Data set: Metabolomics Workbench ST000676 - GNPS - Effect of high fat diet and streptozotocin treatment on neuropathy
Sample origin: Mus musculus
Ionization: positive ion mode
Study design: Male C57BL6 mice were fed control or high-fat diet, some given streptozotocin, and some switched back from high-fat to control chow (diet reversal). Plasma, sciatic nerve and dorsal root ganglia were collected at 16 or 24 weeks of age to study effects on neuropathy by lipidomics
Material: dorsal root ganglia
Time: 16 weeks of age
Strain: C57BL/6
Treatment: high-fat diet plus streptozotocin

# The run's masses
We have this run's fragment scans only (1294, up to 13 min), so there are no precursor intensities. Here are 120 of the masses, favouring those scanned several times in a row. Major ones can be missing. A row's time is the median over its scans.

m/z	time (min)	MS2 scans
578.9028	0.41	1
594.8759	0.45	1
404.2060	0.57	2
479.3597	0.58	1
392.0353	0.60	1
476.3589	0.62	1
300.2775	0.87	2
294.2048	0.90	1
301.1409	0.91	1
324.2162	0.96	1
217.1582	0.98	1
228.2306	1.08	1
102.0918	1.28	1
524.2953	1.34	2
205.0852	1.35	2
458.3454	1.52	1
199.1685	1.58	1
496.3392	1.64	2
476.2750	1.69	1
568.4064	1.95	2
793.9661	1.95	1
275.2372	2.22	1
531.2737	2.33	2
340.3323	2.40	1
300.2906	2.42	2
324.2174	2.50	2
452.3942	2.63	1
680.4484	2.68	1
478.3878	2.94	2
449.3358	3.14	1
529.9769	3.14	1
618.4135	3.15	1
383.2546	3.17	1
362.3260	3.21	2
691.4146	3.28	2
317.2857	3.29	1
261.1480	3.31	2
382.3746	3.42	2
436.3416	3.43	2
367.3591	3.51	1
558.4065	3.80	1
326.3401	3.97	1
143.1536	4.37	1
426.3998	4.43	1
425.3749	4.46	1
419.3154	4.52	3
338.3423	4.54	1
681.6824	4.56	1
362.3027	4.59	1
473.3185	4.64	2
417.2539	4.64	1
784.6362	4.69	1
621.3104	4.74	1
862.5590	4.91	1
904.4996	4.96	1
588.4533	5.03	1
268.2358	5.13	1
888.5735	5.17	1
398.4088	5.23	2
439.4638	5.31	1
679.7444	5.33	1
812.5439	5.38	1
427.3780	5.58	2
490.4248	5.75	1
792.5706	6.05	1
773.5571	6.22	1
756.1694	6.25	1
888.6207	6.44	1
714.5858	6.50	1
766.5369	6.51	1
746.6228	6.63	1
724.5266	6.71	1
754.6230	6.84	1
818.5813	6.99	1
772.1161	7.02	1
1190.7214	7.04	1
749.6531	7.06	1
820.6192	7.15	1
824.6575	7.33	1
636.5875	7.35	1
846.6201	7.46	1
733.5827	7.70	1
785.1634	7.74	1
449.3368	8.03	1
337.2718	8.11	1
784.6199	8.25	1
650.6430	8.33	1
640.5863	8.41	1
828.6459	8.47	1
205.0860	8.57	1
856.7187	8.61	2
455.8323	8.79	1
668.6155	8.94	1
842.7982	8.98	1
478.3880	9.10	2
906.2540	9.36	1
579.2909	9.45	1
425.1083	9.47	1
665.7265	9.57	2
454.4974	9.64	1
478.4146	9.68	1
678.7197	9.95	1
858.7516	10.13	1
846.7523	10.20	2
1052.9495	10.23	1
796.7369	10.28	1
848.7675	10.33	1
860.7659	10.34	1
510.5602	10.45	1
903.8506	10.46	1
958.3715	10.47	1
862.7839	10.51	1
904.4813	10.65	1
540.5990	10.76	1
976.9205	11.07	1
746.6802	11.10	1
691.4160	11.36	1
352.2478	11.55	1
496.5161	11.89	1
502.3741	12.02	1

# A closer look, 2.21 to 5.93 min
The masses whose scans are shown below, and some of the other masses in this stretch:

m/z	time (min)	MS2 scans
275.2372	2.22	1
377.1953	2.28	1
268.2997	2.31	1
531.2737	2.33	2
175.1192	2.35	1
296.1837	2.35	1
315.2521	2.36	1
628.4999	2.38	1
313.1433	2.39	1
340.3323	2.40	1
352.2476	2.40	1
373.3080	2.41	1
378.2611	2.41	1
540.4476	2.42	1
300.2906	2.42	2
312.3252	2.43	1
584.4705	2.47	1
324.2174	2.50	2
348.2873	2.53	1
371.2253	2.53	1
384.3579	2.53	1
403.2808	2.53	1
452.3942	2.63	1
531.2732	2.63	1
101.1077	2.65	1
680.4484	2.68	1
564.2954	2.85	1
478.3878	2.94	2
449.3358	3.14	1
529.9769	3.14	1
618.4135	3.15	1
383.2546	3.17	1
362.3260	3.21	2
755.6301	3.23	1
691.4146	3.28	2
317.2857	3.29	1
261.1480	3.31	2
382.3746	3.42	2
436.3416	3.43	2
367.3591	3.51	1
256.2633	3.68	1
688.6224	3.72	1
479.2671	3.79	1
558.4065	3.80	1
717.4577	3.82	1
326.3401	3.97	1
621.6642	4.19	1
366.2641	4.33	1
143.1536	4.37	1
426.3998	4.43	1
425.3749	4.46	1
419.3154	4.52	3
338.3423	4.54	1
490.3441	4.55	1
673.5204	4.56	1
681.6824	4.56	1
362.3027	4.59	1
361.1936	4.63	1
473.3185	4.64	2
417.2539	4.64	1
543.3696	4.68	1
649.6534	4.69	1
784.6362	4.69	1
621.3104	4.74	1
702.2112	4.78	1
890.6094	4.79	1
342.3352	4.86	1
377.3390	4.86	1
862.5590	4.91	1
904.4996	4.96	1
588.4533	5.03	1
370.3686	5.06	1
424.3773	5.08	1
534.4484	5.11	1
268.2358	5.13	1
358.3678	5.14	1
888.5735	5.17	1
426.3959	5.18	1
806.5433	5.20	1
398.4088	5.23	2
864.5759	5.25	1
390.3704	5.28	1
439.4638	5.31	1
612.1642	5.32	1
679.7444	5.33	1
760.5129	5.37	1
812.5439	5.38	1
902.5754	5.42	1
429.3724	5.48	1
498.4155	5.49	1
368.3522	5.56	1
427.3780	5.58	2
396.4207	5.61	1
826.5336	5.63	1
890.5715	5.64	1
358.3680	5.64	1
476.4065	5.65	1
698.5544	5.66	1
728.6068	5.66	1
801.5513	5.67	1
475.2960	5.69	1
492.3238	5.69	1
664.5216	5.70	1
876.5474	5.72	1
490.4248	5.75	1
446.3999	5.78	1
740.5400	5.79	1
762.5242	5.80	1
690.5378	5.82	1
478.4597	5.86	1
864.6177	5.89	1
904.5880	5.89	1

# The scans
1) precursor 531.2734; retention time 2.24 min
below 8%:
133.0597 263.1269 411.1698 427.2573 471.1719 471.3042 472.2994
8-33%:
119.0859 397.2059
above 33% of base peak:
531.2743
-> Best ion formula, uncertain: C33H39O6+. Another ion of the same compound would help confirm this.

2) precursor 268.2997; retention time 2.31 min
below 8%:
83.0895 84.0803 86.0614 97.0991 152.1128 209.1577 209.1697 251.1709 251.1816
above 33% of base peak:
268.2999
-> Best ion formula, uncertain: C18H38N+. This scan alone may not settle the call.

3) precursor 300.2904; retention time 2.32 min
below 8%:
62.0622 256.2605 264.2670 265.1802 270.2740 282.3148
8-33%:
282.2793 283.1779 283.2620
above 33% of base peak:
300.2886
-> [M+H]+ of C18H37NO2; a weak lead is Palmitoylethanolamide, CCCCCCCCCCCCCCCC(=O)NCCO or something close to it. Confidence 0.52.
Annotated peaks: 300.2886 = C18H38NO2+ precursor; 283.2620 = C18H35O2+ (NH3 lost); 282.2793 = C18H36NO+ (H2O lost); 264.2670 = C18H34N+ (2 H2O lost)

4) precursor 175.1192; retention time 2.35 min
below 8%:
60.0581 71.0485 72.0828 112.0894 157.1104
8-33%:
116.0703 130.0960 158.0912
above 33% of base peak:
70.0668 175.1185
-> The ion is C6H15N4O2+. This scan alone may not settle the call.

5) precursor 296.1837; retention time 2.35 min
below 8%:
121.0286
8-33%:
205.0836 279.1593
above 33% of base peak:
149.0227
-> [M+NH4]+ of C16H22O4; a weak lead is Dibutyl phthalate, CCCCOC(=O)c1ccccc1C(=O)OCCCC or something close to it. Confidence 0.53. Class: Benzene and substituted derivatives.
Annotated peaks: 279.1593 = C16H23O4+ (NH3 lost); 149.0227 = C8H5O3+

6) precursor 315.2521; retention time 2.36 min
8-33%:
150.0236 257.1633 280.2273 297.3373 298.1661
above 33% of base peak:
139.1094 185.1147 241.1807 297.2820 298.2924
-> The ion is C18H35O4+.

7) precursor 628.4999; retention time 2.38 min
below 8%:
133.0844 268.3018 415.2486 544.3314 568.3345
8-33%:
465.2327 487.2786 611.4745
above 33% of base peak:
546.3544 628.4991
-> The ion is C32H70NO10+. This scan alone may not settle the call.

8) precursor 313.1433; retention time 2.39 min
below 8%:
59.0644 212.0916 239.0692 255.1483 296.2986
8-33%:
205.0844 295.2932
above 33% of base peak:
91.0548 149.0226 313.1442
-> [M+H]+ of C19H20O4; probably Benzyl butyl phthalate, CCCCOC(=O)c1ccccc1C(=O)OCc1ccccc1 or a near isomer. Confidence 0.71.
Annotated peaks: 313.1442 = C19H21O4+ precursor; 205.0844 = C12H13O3+; 149.0226 = C8H5O3+; 91.0548 = C7H7+

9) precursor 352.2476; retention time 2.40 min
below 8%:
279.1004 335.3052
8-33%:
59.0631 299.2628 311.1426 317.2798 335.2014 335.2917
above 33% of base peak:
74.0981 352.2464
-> Best ion formula, uncertain: C20H34NO4+. This scan alone may not settle the call.

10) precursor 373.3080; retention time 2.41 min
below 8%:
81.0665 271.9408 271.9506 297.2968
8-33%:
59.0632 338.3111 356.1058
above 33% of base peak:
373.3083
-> Best ion formula, uncertain: C23H42NaO2+. Another ion of the same compound would help confirm this.

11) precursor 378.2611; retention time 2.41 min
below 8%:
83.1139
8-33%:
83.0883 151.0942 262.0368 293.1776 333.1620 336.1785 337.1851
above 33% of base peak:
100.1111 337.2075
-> Best ion formula, uncertain: C22H36NO4+. This scan alone may not settle the call.

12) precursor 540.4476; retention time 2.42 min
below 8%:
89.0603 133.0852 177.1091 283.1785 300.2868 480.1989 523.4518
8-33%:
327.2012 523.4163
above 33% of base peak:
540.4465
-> Likely formula C28H58O8 ([M+NH4]+, ion C28H62NO8+). Confidence 0.84.
Possible structures for C28H58O8 [M+NH4]+ (probability): CCCCCCCCCCCCCCOCCOCCOCCOCCOCCOCCOCCO 0.26; CCCCCCCCCCCCC(C)OCCOCCOCCOCCOCCOCCOCCO (in silico) 0.06; something else 0.68
Annotated peaks: 540.4465 = C28H62NO8+ precursor; 523.4163 = C28H59O8+ (NH3 lost); 327.2012 = C14H31O8+

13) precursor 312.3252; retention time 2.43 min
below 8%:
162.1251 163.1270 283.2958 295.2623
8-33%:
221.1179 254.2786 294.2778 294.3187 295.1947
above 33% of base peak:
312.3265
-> Best ion formula, uncertain: C20H42NO+. This scan alone may not settle the call.

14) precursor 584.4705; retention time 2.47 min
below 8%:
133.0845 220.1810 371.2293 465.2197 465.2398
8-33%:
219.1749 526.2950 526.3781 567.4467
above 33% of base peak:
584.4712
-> Best ion formula, uncertain: C30H66NO9+. This scan alone may not settle the call.

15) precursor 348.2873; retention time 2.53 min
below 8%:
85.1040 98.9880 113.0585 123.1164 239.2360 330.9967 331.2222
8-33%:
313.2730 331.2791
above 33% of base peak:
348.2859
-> Tentatively the lipid NAE 18:1 (C20H39NO2, [M+Na]+). Another ion of the same compound would help confirm this. Confidence 0.68.
Annotated peaks: 348.2859 = C20H39NNaO2+ precursor; 239.2360 = C16H31O+; 123.1164 = C9H15+; 113.0585 = C6H9O2+

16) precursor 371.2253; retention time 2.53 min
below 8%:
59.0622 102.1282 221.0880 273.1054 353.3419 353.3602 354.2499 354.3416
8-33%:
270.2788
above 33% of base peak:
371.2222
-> Fragments with one fitting formula: 102.1282 C6H16N+.

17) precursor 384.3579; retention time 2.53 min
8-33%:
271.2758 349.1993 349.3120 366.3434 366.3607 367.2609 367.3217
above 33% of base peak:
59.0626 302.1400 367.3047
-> Unassigned.

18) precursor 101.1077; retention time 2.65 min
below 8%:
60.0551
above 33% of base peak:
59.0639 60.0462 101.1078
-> Best ion formula, uncertain: C5H13N2+. May be an in-source fragment.

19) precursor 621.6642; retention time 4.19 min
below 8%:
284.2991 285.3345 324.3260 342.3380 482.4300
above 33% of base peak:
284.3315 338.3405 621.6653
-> Formula only (level 4): C41H84N2O, [M+H]+.
Annotated peaks: 621.6653 = C41H85N2O+ precursor; 338.3405 = C22H44NO+; 284.3315 = C19H42N+

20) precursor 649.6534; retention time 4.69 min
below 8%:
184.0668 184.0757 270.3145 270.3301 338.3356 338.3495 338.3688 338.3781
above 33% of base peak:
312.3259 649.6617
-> The ion is C42H85N2O2+. Confidence 0.98.
Annotated peaks: 649.6617 = C42H85N2O2+ precursor; 338.3781 = C23H48N+; 312.3259 = C20H42NO+

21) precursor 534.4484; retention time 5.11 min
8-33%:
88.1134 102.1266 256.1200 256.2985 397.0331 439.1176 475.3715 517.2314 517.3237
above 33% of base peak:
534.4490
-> Fragments with one fitting formula: 102.1266 C6H16N+.

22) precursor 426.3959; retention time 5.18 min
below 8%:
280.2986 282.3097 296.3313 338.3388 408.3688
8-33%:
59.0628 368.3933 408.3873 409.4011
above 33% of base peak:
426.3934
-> Best ion formula, uncertain: C26H52NO3+. This scan alone may not settle the call.

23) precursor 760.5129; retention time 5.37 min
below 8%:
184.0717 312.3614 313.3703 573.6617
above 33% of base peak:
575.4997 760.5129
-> Lipid: PS 34:2 (C40H74NO10P, [M+H]+).
Annotated peaks: 760.5129 = C40H75NO10P+ precursor; 575.4997 = C37H67O4+

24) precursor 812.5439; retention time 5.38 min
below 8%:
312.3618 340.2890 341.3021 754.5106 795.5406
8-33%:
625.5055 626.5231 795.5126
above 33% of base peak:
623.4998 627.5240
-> Level 3: PG 38:6 | C44H75O10P | [M+NH4]+. Only the total of carbons and double bonds is known.
Annotated peaks: 795.5126 = C44H76O10P+ (NH3 lost); 626.5231 = C37H73NO4P+; 312.3618 = C21H46N+

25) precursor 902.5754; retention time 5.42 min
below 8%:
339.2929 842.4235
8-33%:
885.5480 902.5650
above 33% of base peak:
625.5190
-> Likely formula C47H81O13P ([M+NH4]+, ion C47H85NO13P+). Confidence 1.00.
Annotated peaks: 902.5650 = C47H85NO13P+ precursor; 885.5480 = C47H82O13P+ (NH3 lost)

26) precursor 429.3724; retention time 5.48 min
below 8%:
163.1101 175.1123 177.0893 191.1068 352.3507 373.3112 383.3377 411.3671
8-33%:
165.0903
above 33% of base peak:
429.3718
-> The ion is C29H49O2+. Confidence 0.98.
Annotated peaks: 429.3718 = C29H49O2+ precursor; 373.3112 = C25H41O2+ (C4H8 lost); 191.1068 = C12H15O2+; 175.1123 = C12H15O+; 165.0903 = C10H13O2+

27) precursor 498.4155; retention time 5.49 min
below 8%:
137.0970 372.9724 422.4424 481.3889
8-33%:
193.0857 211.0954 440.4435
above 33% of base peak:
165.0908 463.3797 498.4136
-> Likely formula C29H52O5 ([M+NH4]+, ion C29H56NO5+). Confidence 0.97.
Annotated peaks: 498.4136 = C29H56NO5+ precursor; 481.3889 = C29H53O5+ (NH3 lost); 463.3797 = C29H51O4+ (H2O + NH3 lost); 211.0954 = C11H15O4+; 193.0857 = C11H13O3+; 165.0908 = C10H13O2+

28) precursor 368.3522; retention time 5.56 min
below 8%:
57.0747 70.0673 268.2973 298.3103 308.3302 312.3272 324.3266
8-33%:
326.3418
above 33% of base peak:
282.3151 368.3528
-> The ion is C23H46NO2+. Confidence 0.98.
Annotated peaks: 368.3528 = C23H46NO2+ precursor; 326.3418 = C21H44NO+ (C2H2O lost); 312.3272 = C20H42NO+ (C3H4O lost); 308.3302 = C21H42N+ (C2H4O2 lost); 282.3151 = C19H40N+ (C4H6O2 lost)

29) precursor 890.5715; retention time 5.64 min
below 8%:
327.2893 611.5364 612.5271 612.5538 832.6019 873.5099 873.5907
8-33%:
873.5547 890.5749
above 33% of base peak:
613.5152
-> Level 3: PI 37:4 | C46H81O13P | [M+NH4]+. Sum composition; the individual chains are not resolved.
Annotated peaks: 890.5749 = C46H85NO13P+ precursor; 613.5152 = C40H69O4+; 612.5538 = C37H74NO5+; 327.2893 = C20H39O3+

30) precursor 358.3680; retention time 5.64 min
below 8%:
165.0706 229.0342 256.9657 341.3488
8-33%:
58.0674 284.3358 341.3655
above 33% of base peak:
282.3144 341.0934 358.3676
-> The ion is C22H48NO2+. Confidence 0.98.
Annotated peaks: 358.3676 = C22H48NO2+ precursor; 282.3144 = C19H40N+ (C3H8O2 lost)

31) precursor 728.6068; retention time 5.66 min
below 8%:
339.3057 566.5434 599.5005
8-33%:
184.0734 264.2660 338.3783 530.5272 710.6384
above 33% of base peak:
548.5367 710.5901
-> Likely formula C42H81NO8 ([M+H]+, ion C42H82NO8+). Confidence 0.97.
Annotated peaks: 710.5901 = C42H80NO7+ (H2O lost); 599.5005 = C39H67O4+; 548.5367 = C36H70NO2+; 530.5272 = C36H68NO+; 339.3057 = C25H39+; 338.3783 = C23H48N+

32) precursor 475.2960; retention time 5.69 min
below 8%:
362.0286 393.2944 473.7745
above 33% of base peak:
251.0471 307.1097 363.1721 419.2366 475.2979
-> Tentatively bis(2,4-ditert-butylphenyl) hydrogen phosphate, CC(C)(C)c1ccc(OP(=O)(O)Oc2ccc(C(C)(C)C)cc2C(C)(C)C)c(C(C)(C)C)c1 (C28H43O4P, [M+H]+). Confidence 0.59. Class: Organic phosphoric acids and derivatives.
Possible structures for C28H43O4P [M+H]+ (probability): bis(2,4-ditert-butylphenyl) hydrogen phosphate, CC(C)(C)c1ccc(OP(=O)(O)Oc2ccc(C(C)(C)C)cc2C(C)(C)C)c(C(C)(C)C)c1 0.59; something else 0.41
Annotated peaks: 475.2979 = C28H44O4P+ precursor; 363.1721 = C20H28O4P+; 307.1097 = C16H20O4P+

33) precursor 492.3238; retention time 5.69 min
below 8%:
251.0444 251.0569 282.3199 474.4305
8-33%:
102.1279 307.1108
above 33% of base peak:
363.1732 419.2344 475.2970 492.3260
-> Appears at about the same time as scan 32, and together they fit one molecule, C28H43O4P, as [M+H]+ there and [M+NH4]+ here. The ion is then C28H47NO4P+.
Possible structures for C28H43O4P [M+NH4]+ (probability): bis(2,4-ditert-butylphenyl) hydrogen phosphate, CC(C)(C)c1ccc(OP(=O)(O)Oc2ccc(C(C)(C)C)cc2C(C)(C)C)c(C(C)(C)C)c1 0.62; something else 0.38
Annotated peaks: 492.3260 = C28H47NO4P+ precursor; 475.2970 = C28H44O4P+ (NH3 lost); 419.2344 = C24H36O4P+ (C4H11N lost); 363.1732 = C20H28O4P+

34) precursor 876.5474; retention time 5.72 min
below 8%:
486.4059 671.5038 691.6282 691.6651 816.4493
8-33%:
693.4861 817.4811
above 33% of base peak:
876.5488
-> Likely formula C50H80NO8P ([M+Na]+, ion C50H80NNaO8P+). Confidence 0.90.
Annotated peaks: 876.5488 = C50H80NNaO8P+ precursor; 817.4811 = C47H71NaO8P+ (C3H9N lost)

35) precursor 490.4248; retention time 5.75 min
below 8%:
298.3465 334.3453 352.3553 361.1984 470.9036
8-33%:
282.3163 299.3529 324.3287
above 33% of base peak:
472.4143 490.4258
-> The ion is C31H56NO3+. Confidence 0.98.
Annotated peaks: 490.4258 = C31H56NO3+ precursor; 472.4143 = C31H54NO2+ (H2O lost); 298.3465 = C20H44N+; 282.3163 = C19H40N+

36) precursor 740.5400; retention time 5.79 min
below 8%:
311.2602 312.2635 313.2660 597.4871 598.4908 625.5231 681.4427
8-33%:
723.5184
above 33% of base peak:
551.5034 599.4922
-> Lipid: PG 32:0 (C38H75O10P, [M+NH4]+). Sum composition; the individual chains are not resolved.
Annotated peaks: 723.5184 = C38H76O10P+ (NH3 lost); 551.5034 = C35H67O4+

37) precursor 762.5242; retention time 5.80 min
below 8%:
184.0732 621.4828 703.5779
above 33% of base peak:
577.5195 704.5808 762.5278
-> [M+H]+ of PS 34:1, C40H76NO10P (rule-based lipid annotation).
Annotated peaks: 762.5278 = C40H77NO10P+ precursor; 621.4828 = C34H70O7P+; 577.5195 = C37H69O4+

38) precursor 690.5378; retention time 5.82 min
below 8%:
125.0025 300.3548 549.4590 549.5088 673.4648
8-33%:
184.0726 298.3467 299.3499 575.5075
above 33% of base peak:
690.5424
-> [M+H]+ of PC O-30:1, C38H76NO7P (rule-based lipid annotation).
Annotated peaks: 690.5424 = C38H77NO7P+ precursor; 298.3467 = C20H44N+; 184.0726 = C5H15NO4P+

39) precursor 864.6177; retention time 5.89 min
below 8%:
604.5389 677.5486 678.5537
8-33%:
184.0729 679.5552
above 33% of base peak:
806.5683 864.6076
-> Tentatively the lipid Hex2Cer 34:1;O2 (C46H87NO13, [M+H]+). The selected precursor is its M+2 isotope peak. Confidence 0.61.

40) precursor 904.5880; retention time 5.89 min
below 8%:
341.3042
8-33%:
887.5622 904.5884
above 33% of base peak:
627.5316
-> Likely formula C47H83O13P ([M+NH4]+, ion C47H87NO13P+). Confidence 0.99.
Annotated peaks: 904.5884 = C47H87NO13P+ precursor; 887.5622 = C47H84O13P+ (NH3 lost); 627.5316 = C41H71O4+; 341.3042 = C21H41O3+

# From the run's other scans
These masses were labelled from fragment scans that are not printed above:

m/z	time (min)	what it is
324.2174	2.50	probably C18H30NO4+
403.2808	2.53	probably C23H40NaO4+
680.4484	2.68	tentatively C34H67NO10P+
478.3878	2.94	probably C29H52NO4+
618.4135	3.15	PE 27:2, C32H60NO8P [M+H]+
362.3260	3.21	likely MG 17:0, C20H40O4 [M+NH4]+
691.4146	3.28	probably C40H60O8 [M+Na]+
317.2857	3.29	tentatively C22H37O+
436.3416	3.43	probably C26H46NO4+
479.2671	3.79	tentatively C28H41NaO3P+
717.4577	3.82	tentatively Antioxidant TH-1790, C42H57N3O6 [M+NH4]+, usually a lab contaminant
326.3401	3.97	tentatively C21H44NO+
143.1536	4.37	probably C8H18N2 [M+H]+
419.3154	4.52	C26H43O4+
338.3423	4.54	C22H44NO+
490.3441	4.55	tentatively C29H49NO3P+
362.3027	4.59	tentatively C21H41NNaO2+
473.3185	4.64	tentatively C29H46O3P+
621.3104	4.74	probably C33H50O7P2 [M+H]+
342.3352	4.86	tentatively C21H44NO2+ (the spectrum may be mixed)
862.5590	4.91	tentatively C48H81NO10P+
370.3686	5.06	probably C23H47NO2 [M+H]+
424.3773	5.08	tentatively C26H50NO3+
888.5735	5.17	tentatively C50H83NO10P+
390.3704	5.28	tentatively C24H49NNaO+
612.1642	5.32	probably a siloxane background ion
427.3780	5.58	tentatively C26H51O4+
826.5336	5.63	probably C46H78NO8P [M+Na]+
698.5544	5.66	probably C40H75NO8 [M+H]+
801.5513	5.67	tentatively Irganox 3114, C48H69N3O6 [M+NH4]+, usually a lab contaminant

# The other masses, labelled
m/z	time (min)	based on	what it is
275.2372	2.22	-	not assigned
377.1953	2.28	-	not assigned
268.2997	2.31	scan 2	tentatively C18H38N+
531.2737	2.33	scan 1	tentatively C33H39O6+
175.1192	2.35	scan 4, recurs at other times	probably C6H15N4O2+ (perhaps background, or a peak's tail)
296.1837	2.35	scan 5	tentatively Dibutyl phthalate or an isomer, C16H22O4 [M+NH4]+, usually a lab contaminant
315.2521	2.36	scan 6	probably C18H35O4+
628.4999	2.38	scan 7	probably C32H70NO10+, in a PEG-type series, so probably a contaminant
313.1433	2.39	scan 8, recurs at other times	likely Benzyl butyl phthalate or an isomer, C19H20O4 [M+H]+, usually a lab contaminant (perhaps background, or a peak's tail)
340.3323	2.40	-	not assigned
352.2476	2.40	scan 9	tentatively C20H34NO4+
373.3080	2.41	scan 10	tentatively C23H42NaO2+
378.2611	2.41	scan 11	tentatively C22H36NO4+
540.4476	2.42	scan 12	probably C28H58O8 [M+NH4]+, in a PEG-type series, so probably a contaminant
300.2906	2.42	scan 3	tentatively Palmitoylethanolamide or an isomer, C18H37NO2 [M+H]+
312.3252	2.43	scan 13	tentatively C20H42NO+
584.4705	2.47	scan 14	tentatively C30H66NO9+, in a PEG-type series, so probably a contaminant
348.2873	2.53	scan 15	tentatively NAE 18:1, C20H39NO2 [M+Na]+
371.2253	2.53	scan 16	not assigned
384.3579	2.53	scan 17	not assigned
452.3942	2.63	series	probably an ethoxylated polymer, one of a series with steps of C2H4O
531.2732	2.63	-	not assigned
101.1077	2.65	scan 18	tentatively C5H13N2+
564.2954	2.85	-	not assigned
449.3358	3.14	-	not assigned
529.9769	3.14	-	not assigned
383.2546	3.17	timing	probably [M+K]+ of the molecule that gives 362.3260 (likely MG 17:0)
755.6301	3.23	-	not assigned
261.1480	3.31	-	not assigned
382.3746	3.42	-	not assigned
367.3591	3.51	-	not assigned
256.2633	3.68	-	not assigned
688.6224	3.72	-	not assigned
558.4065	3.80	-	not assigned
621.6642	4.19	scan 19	probably C41H84N2O [M+H]+
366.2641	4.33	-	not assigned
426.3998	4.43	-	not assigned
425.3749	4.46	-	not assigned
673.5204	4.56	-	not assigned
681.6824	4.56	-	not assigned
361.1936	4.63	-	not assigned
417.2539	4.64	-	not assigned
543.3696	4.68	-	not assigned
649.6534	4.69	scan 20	C42H85N2O2+
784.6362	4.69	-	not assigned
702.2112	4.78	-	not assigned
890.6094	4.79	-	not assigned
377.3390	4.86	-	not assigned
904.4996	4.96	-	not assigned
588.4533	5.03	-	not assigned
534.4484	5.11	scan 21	not assigned
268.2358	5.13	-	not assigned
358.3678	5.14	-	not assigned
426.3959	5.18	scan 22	tentatively C26H52NO3+
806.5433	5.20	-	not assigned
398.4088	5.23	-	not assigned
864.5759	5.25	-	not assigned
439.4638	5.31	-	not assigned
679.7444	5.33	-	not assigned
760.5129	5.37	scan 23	PS 34:2, C40H74NO10P [M+H]+
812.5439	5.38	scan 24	PG 38:6 or its isomer BMP, C44H75O10P [M+NH4]+
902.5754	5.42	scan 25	probably C47H81O13P [M+NH4]+
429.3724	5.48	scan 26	C29H49O2+
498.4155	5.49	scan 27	probably C29H52O5 [M+NH4]+
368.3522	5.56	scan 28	C23H46NO2+
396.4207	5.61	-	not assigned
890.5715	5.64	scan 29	PI 37:4, C46H81O13P [M+NH4]+
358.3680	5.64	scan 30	C22H48NO2+
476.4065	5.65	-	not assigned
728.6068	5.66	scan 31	probably C42H81NO8 [M+H]+
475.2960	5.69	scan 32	tentatively bis(2,4-ditert-butylphenyl) hydrogen phosphate, C28H43O4P [M+H]+, usually a lab contaminant
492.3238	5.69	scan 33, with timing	probably [M+NH4]+ of the molecule that gives 475.2960 (C28H43O4P), usually a lab contaminant
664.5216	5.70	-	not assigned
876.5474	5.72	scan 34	probably C50H80NO8P [M+Na]+
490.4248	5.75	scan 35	C31H56NO3+
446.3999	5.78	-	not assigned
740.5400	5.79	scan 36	PG 32:0 or its isomer BMP, C38H75O10P [M+NH4]+
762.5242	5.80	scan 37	PS 34:1, C40H76NO10P [M+H]+
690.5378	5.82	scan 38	PC O-30:1, C38H76NO7P [M+H]+
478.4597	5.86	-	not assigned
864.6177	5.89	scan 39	perhaps an isotope peak of C46H88NO13+
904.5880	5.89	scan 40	probably C47H83O13P [M+NH4]+

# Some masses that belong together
- At 3.21 min, 2 masses probably come from one molecule, likely MG 17:0 (C20H40O4): 362.3260 [M+NH4]+ and 383.2546 [M+K]+.
- At 5.69 min, 2 masses probably come from one molecule, tentatively bis(2,4-ditert-butylphenyl) hydrogen phosphate (C28H43O4P), usually a lab contaminant: 475.2960 [M+H]+ and 492.3238 [M+NH4]+.